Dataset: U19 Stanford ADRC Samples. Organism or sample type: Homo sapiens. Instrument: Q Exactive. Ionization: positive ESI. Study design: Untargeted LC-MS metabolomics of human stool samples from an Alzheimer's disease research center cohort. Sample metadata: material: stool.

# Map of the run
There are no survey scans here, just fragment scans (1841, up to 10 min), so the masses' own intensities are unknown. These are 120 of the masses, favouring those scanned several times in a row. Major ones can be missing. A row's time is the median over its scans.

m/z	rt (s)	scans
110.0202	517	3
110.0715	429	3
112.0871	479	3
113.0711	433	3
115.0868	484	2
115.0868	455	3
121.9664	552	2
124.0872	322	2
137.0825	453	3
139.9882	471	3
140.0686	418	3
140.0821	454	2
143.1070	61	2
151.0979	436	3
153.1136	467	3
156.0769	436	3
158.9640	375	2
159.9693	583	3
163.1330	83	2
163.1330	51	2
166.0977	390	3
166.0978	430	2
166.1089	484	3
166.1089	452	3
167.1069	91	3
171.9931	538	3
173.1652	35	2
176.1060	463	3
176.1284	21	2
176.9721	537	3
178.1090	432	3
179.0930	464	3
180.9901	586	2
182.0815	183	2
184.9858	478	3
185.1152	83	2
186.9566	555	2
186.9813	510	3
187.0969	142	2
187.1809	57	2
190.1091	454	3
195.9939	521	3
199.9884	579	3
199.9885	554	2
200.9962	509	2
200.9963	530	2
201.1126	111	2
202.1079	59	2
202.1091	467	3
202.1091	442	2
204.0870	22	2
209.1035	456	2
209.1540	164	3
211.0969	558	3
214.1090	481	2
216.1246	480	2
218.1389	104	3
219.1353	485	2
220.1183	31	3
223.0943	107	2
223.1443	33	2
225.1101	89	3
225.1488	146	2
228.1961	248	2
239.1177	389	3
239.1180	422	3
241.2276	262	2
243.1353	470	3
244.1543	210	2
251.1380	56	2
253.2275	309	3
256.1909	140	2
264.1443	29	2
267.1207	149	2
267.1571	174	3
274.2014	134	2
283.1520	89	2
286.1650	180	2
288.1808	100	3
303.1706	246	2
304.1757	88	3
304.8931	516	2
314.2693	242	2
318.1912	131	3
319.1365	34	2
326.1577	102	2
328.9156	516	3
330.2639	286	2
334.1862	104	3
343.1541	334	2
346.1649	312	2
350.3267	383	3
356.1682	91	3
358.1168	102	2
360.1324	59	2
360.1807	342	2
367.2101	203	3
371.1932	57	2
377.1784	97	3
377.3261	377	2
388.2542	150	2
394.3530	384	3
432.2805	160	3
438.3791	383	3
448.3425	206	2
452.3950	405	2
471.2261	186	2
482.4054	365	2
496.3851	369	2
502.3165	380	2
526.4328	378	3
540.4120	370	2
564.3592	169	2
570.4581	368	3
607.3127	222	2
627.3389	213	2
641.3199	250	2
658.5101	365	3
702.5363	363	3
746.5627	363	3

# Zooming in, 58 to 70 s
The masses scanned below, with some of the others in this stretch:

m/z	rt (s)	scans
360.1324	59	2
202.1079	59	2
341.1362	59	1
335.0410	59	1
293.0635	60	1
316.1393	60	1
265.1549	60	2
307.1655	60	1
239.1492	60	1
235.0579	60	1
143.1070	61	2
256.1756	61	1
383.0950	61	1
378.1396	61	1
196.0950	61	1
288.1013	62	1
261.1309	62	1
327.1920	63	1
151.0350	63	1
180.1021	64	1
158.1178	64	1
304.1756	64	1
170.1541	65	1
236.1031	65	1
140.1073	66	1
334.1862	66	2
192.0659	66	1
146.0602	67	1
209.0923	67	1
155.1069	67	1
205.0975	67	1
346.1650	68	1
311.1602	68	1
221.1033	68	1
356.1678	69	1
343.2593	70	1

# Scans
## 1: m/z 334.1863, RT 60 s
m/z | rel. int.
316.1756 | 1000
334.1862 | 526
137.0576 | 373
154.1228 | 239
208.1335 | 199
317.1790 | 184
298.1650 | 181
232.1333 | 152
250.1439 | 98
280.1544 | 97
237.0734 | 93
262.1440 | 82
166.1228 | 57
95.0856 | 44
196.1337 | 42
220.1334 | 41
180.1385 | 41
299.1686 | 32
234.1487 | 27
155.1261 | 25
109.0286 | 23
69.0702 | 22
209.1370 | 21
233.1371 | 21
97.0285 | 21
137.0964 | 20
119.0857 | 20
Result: Ion C15H28NO7+, likely [M+H]+ of C15H27NO7; structure open.
Assigned peaks: 334.1862 precursor; 316.1756 C15H26NO6+ (H2O lost); 298.1650 C15H24NO5+ (2 H2O lost); 280.1544 C15H22NO4+ (3 H2O lost); 262.1440 C15H20NO3+; 250.1439 C14H20NO3+; 232.1333 C14H18NO2+; 220.1334 C13H18NO2+; 208.1335 C12H18NO2+; 196.1337 C11H18NO2+; 180.1385 C11H18NO+; 166.1228 C10H16NO+; 154.1228 C9H16NO+; 95.0856 C7H11+

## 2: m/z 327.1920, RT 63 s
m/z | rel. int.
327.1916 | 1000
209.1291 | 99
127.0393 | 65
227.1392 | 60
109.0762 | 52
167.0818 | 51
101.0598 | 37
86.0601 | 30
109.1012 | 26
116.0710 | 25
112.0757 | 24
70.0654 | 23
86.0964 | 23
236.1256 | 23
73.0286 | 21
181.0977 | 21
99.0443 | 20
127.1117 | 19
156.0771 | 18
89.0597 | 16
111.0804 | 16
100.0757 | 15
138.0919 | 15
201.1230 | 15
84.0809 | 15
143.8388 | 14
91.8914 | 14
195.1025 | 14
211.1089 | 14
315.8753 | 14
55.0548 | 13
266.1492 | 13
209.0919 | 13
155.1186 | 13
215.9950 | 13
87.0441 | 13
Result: Ion C16H27N2O5+, likely [M+H]+ of C16H26N2O5; structure open. A better scan would help confirm this.
Candidates for C16H26N2O5 [M+H]+, with the chance of each: CCN(CC)C1C2OCC(O2)C(NCc2ccc(CO)o2)C1O 0.17; not listed 0.83
Assigned peaks: 327.1916 precursor; 227.1392 C11H19N2O3+; 211.1089 C10H15N2O3+; 209.1291 C11H17N2O2+; 209.0919 C10H13N2O3+; 201.1230 C9H17N2O3+; 195.1025 C11H15O3+; 181.0977 C9H13N2O2+; 167.0818 C8H11N2O2+; 155.1186 C8H15N2O+; 138.0919 C8H12NO+; 127.1117 C8H15O+; 127.0393 C6H7O3+; 116.0710 C5H10NO2+; 112.0757 C6H10NO+; 109.1012 C8H13+; 109.0762 C6H9N2+; 101.0598 C5H9O2+; 100.0757 C5H10NO+; 99.0443 C5H7O2+; 89.0597 C4H9O2+; 87.0441 C4H7O2+; 86.0964 C5H12N+; 86.0601 C4H8NO+; 84.0809 C5H10N+; 73.0286 C3H5O2+; 70.0654 C4H8N+; 55.0548 C4H7+

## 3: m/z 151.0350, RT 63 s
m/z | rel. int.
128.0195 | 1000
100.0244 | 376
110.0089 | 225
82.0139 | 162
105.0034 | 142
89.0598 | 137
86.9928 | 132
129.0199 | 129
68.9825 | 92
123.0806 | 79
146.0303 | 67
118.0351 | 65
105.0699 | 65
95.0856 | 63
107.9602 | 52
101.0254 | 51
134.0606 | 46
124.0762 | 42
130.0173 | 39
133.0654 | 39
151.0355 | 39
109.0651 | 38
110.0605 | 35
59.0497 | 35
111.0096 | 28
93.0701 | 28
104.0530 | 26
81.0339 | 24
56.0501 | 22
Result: Probably not a sample metabolite as such: magnesium adduct ion, MgC5H7N2O2+.

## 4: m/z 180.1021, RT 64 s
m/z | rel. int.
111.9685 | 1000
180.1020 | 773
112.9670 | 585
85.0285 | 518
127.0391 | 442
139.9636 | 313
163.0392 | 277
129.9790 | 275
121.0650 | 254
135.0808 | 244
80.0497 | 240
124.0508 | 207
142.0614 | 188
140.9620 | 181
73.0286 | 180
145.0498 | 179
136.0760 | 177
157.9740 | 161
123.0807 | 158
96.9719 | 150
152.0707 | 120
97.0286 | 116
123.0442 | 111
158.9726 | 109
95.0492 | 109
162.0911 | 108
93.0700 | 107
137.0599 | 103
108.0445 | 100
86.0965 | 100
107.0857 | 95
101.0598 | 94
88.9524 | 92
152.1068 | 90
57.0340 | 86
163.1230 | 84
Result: Neutral losses: H2O to 162.0911, C2H4 to 152.0707, CH3NO to 135.0808. Small ions: 152.0707 C8H10NO2+, 136.0760 C8H10NO+, 135.0808 C9H11O+, 124.0508 C5H6N3O+, 123.0807 C8H11O+, 123.0442 C7H7O2+, 121.0650 C8H9O+, 108.0445 C6H6NO+, 107.0857 C8H11+, 101.0598 C5H9O2+, 97.0286 C5H5O2+, 95.0492 C6H7O+, 93.0700 C7H9+, 86.0965 C5H12N+, 85.0285 C4H5O2+, 80.0497 C5H6N+, 73.0286 C3H5O2+, 57.0340 C3H5O+. Often a marker: 136.0760 (tyrosine immonium); isomers are possible. Formula: undetermined. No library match.

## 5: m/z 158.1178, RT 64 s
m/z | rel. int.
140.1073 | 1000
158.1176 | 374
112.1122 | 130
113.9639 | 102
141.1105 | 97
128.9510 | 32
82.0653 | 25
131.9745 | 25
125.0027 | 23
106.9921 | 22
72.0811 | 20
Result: Ion formula C8H16NO2+; adduct and structure open.
Assigned peaks: 158.1176 precursor; 140.1073 C8H14NO+ (H2O lost); 112.1122 C7H14N+ (CH2O2 lost)

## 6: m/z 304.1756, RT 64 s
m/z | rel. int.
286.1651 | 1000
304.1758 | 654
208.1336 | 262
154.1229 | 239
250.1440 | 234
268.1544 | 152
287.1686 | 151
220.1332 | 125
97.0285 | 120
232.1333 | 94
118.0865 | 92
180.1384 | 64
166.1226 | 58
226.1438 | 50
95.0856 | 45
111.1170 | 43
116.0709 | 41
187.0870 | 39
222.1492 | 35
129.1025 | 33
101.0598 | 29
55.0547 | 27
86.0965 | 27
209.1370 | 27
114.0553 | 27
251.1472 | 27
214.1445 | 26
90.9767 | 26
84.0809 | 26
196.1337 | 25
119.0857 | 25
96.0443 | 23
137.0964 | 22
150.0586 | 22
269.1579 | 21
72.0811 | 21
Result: Ion C14H26NO6+, likely [M+H]+ of C14H25NO6; structure open.
Candidates for C14H25NO6 [M+H]+, with the chance of each: O=C(O)CC1(CNCC2(O)OCC(O)C2O)CCCCC1 (in silico) 0.14; CC(C)CC1CC(=O)N(CC2(O)OCC(O)C(O)C2O)C1 0.03; not listed 0.83
Assigned peaks: 304.1758 precursor; 286.1651 C14H24NO5+ (H2O lost); 268.1544 C14H22NO4+ (2 H2O lost); 250.1440 C14H20NO3+ (3 H2O lost); 232.1333 C14H18NO2+; 226.1438 C12H20NO3+ (C2H6O3 lost); 220.1332 C13H18NO2+; 208.1336 C12H18NO2+; 180.1384 C11H18NO+; 166.1226 C10H16NO+; 154.1229 C9H16NO+; 118.0865 C5H12NO2+; 116.0709 C5H10NO2+; 111.1170 C8H15+; 97.0285 C5H5O2+; 95.0856 C7H11+

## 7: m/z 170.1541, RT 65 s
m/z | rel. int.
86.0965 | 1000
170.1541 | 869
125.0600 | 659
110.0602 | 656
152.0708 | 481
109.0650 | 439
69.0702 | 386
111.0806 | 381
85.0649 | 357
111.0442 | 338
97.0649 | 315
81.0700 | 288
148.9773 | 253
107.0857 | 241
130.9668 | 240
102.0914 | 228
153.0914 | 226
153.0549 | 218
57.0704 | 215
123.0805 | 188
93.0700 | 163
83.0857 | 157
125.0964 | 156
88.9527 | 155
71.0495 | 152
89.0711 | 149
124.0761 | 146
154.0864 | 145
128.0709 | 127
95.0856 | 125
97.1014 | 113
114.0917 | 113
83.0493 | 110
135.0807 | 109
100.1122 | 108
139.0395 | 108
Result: Ion C10H20NO+, likely [M+H]+ of C10H19NO; structure open.
Assigned peaks: 170.1541 precursor; 125.0964 C8H13O+ (C2H7N lost); 114.0917 C6H12NO+ (C4H8 lost); 111.0806 C7H11O+ (C3H9N lost); 107.0857 C8H11+; 102.0914 C5H12NO+ (C5H8 lost); 100.1122 C6H14N+ (C4H6O lost); 97.1014 C7H13+ (C3H7NO lost); 97.0649 C6H9O+ (C4H11N lost); 95.0856 C7H11+ (C3H9NO lost); 93.0700 C7H9+; 86.0965 C5H12N+ (C5H8O lost); 85.0649 C5H9O+ (C5H11N lost); 83.0857 C6H11+ (C4H9NO lost); 83.0493 C5H7O+ (C5H13N lost); 81.0700 C6H9+ (C4H11NO lost); 71.0495 C4H7O+ (C6H13N lost); 69.0702 C5H9+; 57.0704 C4H9+

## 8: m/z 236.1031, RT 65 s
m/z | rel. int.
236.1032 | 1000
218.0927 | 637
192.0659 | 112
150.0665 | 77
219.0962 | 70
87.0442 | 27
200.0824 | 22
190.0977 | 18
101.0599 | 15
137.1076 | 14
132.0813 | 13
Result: Ion C11H14N3O3+, likely [M+H]+ of C11H13N3O3; structure open.
Candidates for C11H13N3O3 [M+H]+, with the chance of each: 4-[(2-oxo-1,3-dihydrobenzimidazol-5-yl)amino]butanoic acid, O=C(O)CCCNc1ccc2[nH]c(=O)[nH]c2c1 0.49; not listed 0.51
Assigned peaks: 236.1032 precursor; 218.0927 C11H12N3O2+ (H2O lost); 192.0659 C10H10NO3+ (CH4N2 lost); 150.0665 C7H8N3O+ (C4H6O2 lost); 87.0442 C4H7O2+

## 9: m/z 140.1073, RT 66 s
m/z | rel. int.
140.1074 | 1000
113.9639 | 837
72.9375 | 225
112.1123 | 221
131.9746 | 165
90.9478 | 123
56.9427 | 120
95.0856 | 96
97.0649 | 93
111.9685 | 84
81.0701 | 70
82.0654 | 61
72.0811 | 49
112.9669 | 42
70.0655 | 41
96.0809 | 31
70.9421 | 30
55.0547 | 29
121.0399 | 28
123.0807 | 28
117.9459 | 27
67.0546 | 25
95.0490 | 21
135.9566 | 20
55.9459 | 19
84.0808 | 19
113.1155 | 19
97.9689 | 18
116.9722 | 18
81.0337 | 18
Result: Ion formula C8H14NO+; adduct and structure open. Another ion of the same compound would help confirm this. Some main peaks are unassigned, so the spectrum may be mixed.

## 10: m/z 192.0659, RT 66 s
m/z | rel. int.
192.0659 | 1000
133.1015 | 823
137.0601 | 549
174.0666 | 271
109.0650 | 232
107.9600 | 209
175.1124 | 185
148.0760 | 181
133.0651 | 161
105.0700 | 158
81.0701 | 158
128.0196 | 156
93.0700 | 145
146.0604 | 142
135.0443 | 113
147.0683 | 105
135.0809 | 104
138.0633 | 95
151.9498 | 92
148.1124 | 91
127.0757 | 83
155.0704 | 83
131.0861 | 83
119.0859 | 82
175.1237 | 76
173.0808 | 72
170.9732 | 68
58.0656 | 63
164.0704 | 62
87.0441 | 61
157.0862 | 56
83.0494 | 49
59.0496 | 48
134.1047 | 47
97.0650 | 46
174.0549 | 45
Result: Tentative composition C10H10NO3+. Possibly formed in the source.

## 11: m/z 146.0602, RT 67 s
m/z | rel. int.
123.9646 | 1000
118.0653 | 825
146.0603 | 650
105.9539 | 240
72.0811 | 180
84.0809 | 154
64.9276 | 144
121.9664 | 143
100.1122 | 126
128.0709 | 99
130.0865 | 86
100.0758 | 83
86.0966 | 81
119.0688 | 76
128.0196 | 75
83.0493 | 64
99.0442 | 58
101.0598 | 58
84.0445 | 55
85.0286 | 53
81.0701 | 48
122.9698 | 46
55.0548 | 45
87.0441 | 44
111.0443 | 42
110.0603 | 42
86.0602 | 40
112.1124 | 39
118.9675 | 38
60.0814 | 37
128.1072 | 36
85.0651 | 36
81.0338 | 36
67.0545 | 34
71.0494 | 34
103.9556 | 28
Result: Tentative composition C9H8NO+. Possibly formed in the source. Some main peaks are unassigned, so the spectrum may be mixed.

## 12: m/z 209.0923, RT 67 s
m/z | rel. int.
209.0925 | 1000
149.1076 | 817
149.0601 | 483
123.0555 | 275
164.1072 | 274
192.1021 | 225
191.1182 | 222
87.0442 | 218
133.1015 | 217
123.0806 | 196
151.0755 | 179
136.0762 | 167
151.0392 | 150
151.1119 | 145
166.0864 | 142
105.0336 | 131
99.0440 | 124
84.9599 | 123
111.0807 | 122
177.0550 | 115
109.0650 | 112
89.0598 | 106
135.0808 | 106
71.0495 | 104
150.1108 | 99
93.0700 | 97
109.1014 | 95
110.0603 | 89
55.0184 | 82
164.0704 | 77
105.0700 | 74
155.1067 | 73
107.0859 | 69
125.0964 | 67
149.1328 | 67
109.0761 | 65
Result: Tentatively Allobarbital, C=CCC1(CC=C)C(=O)NC(=O)NC1=O (C10H12N2O3, [M+H]+).
Candidates for C10H12N2O3 [M+H]+, with the chance of each: Allobarbital, C=CCC1(CC=C)C(=O)NC(=O)NC1=O 0.57; not listed 0.43
Assigned peaks: 209.0925 precursor; 166.0864 C9H12NO2+ (HNCO lost); 164.0704 C9H10NO2+ (CH3NO lost); 151.0755 C9H11O2+ (CH2N2O lost); 151.0392 C8H7O3+ (C2H6N2 lost); 149.0601 C9H9O2+ (CH4N2O lost); 136.0762 C8H10NO+ (C2H3NO2 lost); 135.0808 C9H11O+ (CH2N2O2 lost); 125.0964 C8H13O+ (C2N2O2 lost); 123.0806 C8H11O+ (C2H2N2O2 lost); 123.0555 C6H7N2O+ (C4H6O2 lost); 111.0807 C7H11O+ (C3H2N2O2 lost); 110.0603 C6H8NO+ (C4H5NO2 lost); 109.1014 C8H13+ (C2N2O3 lost); 109.0761 C6H9N2+; 109.0650 C7H9O+; 107.0859 C8H11+; 105.0700 C8H9+; 105.0336 C7H5O+; 99.0440 C5H7O2+; 93.0700 C7H9+; 89.0598 C4H9O2+; 87.0442 C4H7O2+; 71.0495 C4H7O+; 55.0184 C3H3O+

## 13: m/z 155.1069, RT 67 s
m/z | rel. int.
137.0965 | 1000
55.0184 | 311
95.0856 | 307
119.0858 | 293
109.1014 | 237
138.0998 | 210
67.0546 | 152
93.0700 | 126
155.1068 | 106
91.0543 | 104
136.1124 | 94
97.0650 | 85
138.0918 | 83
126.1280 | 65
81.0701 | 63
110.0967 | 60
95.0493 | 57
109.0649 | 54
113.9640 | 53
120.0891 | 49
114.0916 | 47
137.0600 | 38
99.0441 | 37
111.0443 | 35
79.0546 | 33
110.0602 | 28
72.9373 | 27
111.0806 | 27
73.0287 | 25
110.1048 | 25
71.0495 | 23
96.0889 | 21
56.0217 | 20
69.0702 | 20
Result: Ion C9H15O2+, likely [M+H]+ of C9H14O2; structure open.
Candidates for C9H14O2 [M+H]+, with the chance of each: Octahydrocoumarin, trans-(-)-, O=C1CCC2CCCCC2O1 0.39; 5-pent-1-enyloxolan-2-one, CCCC=CC1CCC(=O)O1 0.10; 1-oxaspiro[4.5]decan-2-one, O=C1CCC2(CCCCC2)O1 0.04; not listed 0.47
Assigned peaks: 155.1068 precursor; 137.0965 C9H13O+ (H2O lost); 119.0858 C9H11+ (2 H2O lost); 109.1014 C8H13+ (CH2O2 lost); 109.0649 C7H9O+ (C2H6O lost); 97.0650 C6H9O+ (C3H6O lost); 95.0856 C7H11+ (C2H4O2 lost); 95.0493 C6H7O+ (C3H8O lost); 93.0700 C7H9+ (C2H6O2 lost); 91.0543 C7H7+; 81.0701 C6H9+ (C3H6O2 lost); 67.0546 C5H7+ (C4H8O2 lost); 55.0184 C3H3O+

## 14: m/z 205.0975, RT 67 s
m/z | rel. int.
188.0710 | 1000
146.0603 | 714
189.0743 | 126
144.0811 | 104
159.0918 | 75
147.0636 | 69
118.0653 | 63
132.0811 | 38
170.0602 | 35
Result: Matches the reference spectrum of Tryptophan. Formula C11H12N2O2, ion [M+H]+, structure c1ccc2c(CC(N)C(=O)O)c[nH]c2c1. The isomer O=C(O)CNCc1c[nH]c2ccccc12 fits about as well.
Assigned peaks: 188.0710 C11H10NO2+ (NH3 lost); 170.0602 C11H8NO+ (H2O + NH3 lost); 159.0918 C10H11N2+ (CH2O2 lost); 146.0603 C9H8NO+ (C2H5NO lost); 144.0811 C10H10N+ (CH3NO2 lost); 132.0811 C9H10N+ (C2H3NO2 lost); 118.0653 C8H8N+ (C3H5NO2 lost)

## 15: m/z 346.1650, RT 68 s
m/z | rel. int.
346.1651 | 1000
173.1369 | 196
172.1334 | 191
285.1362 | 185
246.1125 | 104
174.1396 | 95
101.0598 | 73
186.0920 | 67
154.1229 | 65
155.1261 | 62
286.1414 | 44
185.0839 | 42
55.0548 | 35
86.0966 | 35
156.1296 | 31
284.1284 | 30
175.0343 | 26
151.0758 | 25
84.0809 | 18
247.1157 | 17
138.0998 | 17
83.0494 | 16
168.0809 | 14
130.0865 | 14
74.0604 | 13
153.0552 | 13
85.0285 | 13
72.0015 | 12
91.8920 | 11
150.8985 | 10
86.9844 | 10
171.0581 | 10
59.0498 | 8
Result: Tentative composition C19H24NO5+. A better scan would help confirm this.
Assigned peaks: 346.1651 precursor; 285.1362 C17H19NO3+•; 284.1284 C17H18NO3+ (C2H6O2 lost); 246.1125 C14H16NO3+; 186.0920 C12H12NO+; 185.0839 C12H11NO+•; 172.1334 C9H18NO2+; 168.0809 C12H10N+; 154.1229 C9H16NO+; 153.0552 C8H9O3+; 151.0758 C9H11O2+; 130.0865 C6H12NO2+; 101.0598 C5H9O2+; 86.0966 C5H12N+; 85.0285 C4H5O2+; 84.0809 C5H10N+; 83.0494 C5H7O+; 74.0604 C3H8NO+; 55.0548 C4H7+

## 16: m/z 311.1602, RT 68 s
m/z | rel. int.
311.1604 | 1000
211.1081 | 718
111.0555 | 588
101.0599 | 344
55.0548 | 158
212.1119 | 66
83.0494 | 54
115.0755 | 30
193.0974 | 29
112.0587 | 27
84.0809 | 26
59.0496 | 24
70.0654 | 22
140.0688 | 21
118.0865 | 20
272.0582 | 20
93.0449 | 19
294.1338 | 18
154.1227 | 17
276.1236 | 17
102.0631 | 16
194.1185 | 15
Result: Ion formula C15H23N2O5+; adduct and structure open. A better scan would help confirm this.
Assigned peaks: 311.1604 precursor; 211.1081 C10H15N2O3+; 193.0974 C10H13N2O2+; 115.0755 C6H11O2+; 111.0555 C5H7N2O+; 101.0599 C5H9O2+; 83.0494 C5H7O+; 55.0548 C4H7+

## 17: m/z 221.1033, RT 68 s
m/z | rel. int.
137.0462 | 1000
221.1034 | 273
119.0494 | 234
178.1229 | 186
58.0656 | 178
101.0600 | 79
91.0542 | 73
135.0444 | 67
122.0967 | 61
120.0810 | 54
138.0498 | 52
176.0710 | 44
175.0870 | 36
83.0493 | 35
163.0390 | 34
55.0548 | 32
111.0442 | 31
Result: Ion formula C10H13N4O2+; adduct and structure open. Likely class: Imidazopyrimidines.
Assigned peaks: 221.1034 precursor; 137.0462 C5H5N4O+ (C5H8O lost); 135.0444 C8H7O2+ (C2H6N4 lost); 122.0967 C8H12N+ (C2HN3O2 lost); 120.0810 C8H10N+; 119.0494 C8H7O+; 101.0600 C5H9O2+; 91.0542 C7H7+; 58.0656 C3H8N+

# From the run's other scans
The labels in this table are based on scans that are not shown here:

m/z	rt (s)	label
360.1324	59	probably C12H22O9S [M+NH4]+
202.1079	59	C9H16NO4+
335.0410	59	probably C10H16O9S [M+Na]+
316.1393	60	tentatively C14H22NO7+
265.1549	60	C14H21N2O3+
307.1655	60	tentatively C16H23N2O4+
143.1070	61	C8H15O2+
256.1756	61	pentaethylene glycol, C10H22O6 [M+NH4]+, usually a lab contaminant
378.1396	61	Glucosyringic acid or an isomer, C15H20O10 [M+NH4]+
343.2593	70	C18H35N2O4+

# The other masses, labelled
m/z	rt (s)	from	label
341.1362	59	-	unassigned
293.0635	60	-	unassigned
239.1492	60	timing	probably [M+H]+ of the molecule that gives 256.1756 (pentaethylene glycol), usually a lab contaminant
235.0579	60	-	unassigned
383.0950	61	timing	probably [M+Na]+ of the molecule that gives 378.1396 (Glucosyringic acid or an isomer)
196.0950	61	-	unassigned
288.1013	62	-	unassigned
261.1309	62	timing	probably [M+Na]+ of the molecule that gives 256.1756 (pentaethylene glycol), usually a lab contaminant
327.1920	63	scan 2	probably C16H26N2O5 [M+H]+
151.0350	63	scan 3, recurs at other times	probably a magnesium adduct ion (perhaps background, or a peak's tail)
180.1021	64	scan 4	unassigned
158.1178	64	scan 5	C8H16NO2+
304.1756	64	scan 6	probably C14H25NO6 [M+H]+
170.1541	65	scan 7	probably C10H19NO [M+H]+
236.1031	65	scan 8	probably C11H13N3O3 [M+H]+
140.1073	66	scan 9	probably C8H14NO+ (the spectrum may be mixed)
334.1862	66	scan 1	probably C15H27NO7 [M+H]+
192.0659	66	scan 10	tentatively C10H10NO3+
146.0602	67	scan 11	tentatively C9H8NO+ (the spectrum may be mixed)
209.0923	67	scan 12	tentatively Allobarbital, C10H12N2O3 [M+H]+
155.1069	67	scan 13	probably C9H14O2 [M+H]+
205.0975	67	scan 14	putatively Tryptophan or an isomer, C11H12N2O2 [M+H]+
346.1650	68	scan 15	tentatively C19H24NO5+
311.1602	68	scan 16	probably C15H23N2O5+
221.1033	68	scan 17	C10H13N4O2+
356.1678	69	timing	probably [M+Na]+ of the molecule that gives 334.1862 (C15H27NO7)

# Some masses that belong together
- At 61 s, 3 masses probably come from one molecule, pentaethylene glycol (C10H22O6), usually a lab contaminant: 256.1756 [M+NH4]+, 239.1492 [M+H]+ and 261.1309 [M+Na]+.
- At 61 s, 2 masses probably come from one molecule, Glucosyringic acid or an isomer (C15H20O10): 378.1396 [M+NH4]+ and 383.0950 [M+Na]+.
- At 66 s, 2 masses probably come from one molecule, C15H27NO7: 334.1862 [M+H]+ and 356.1678 [M+Na]+.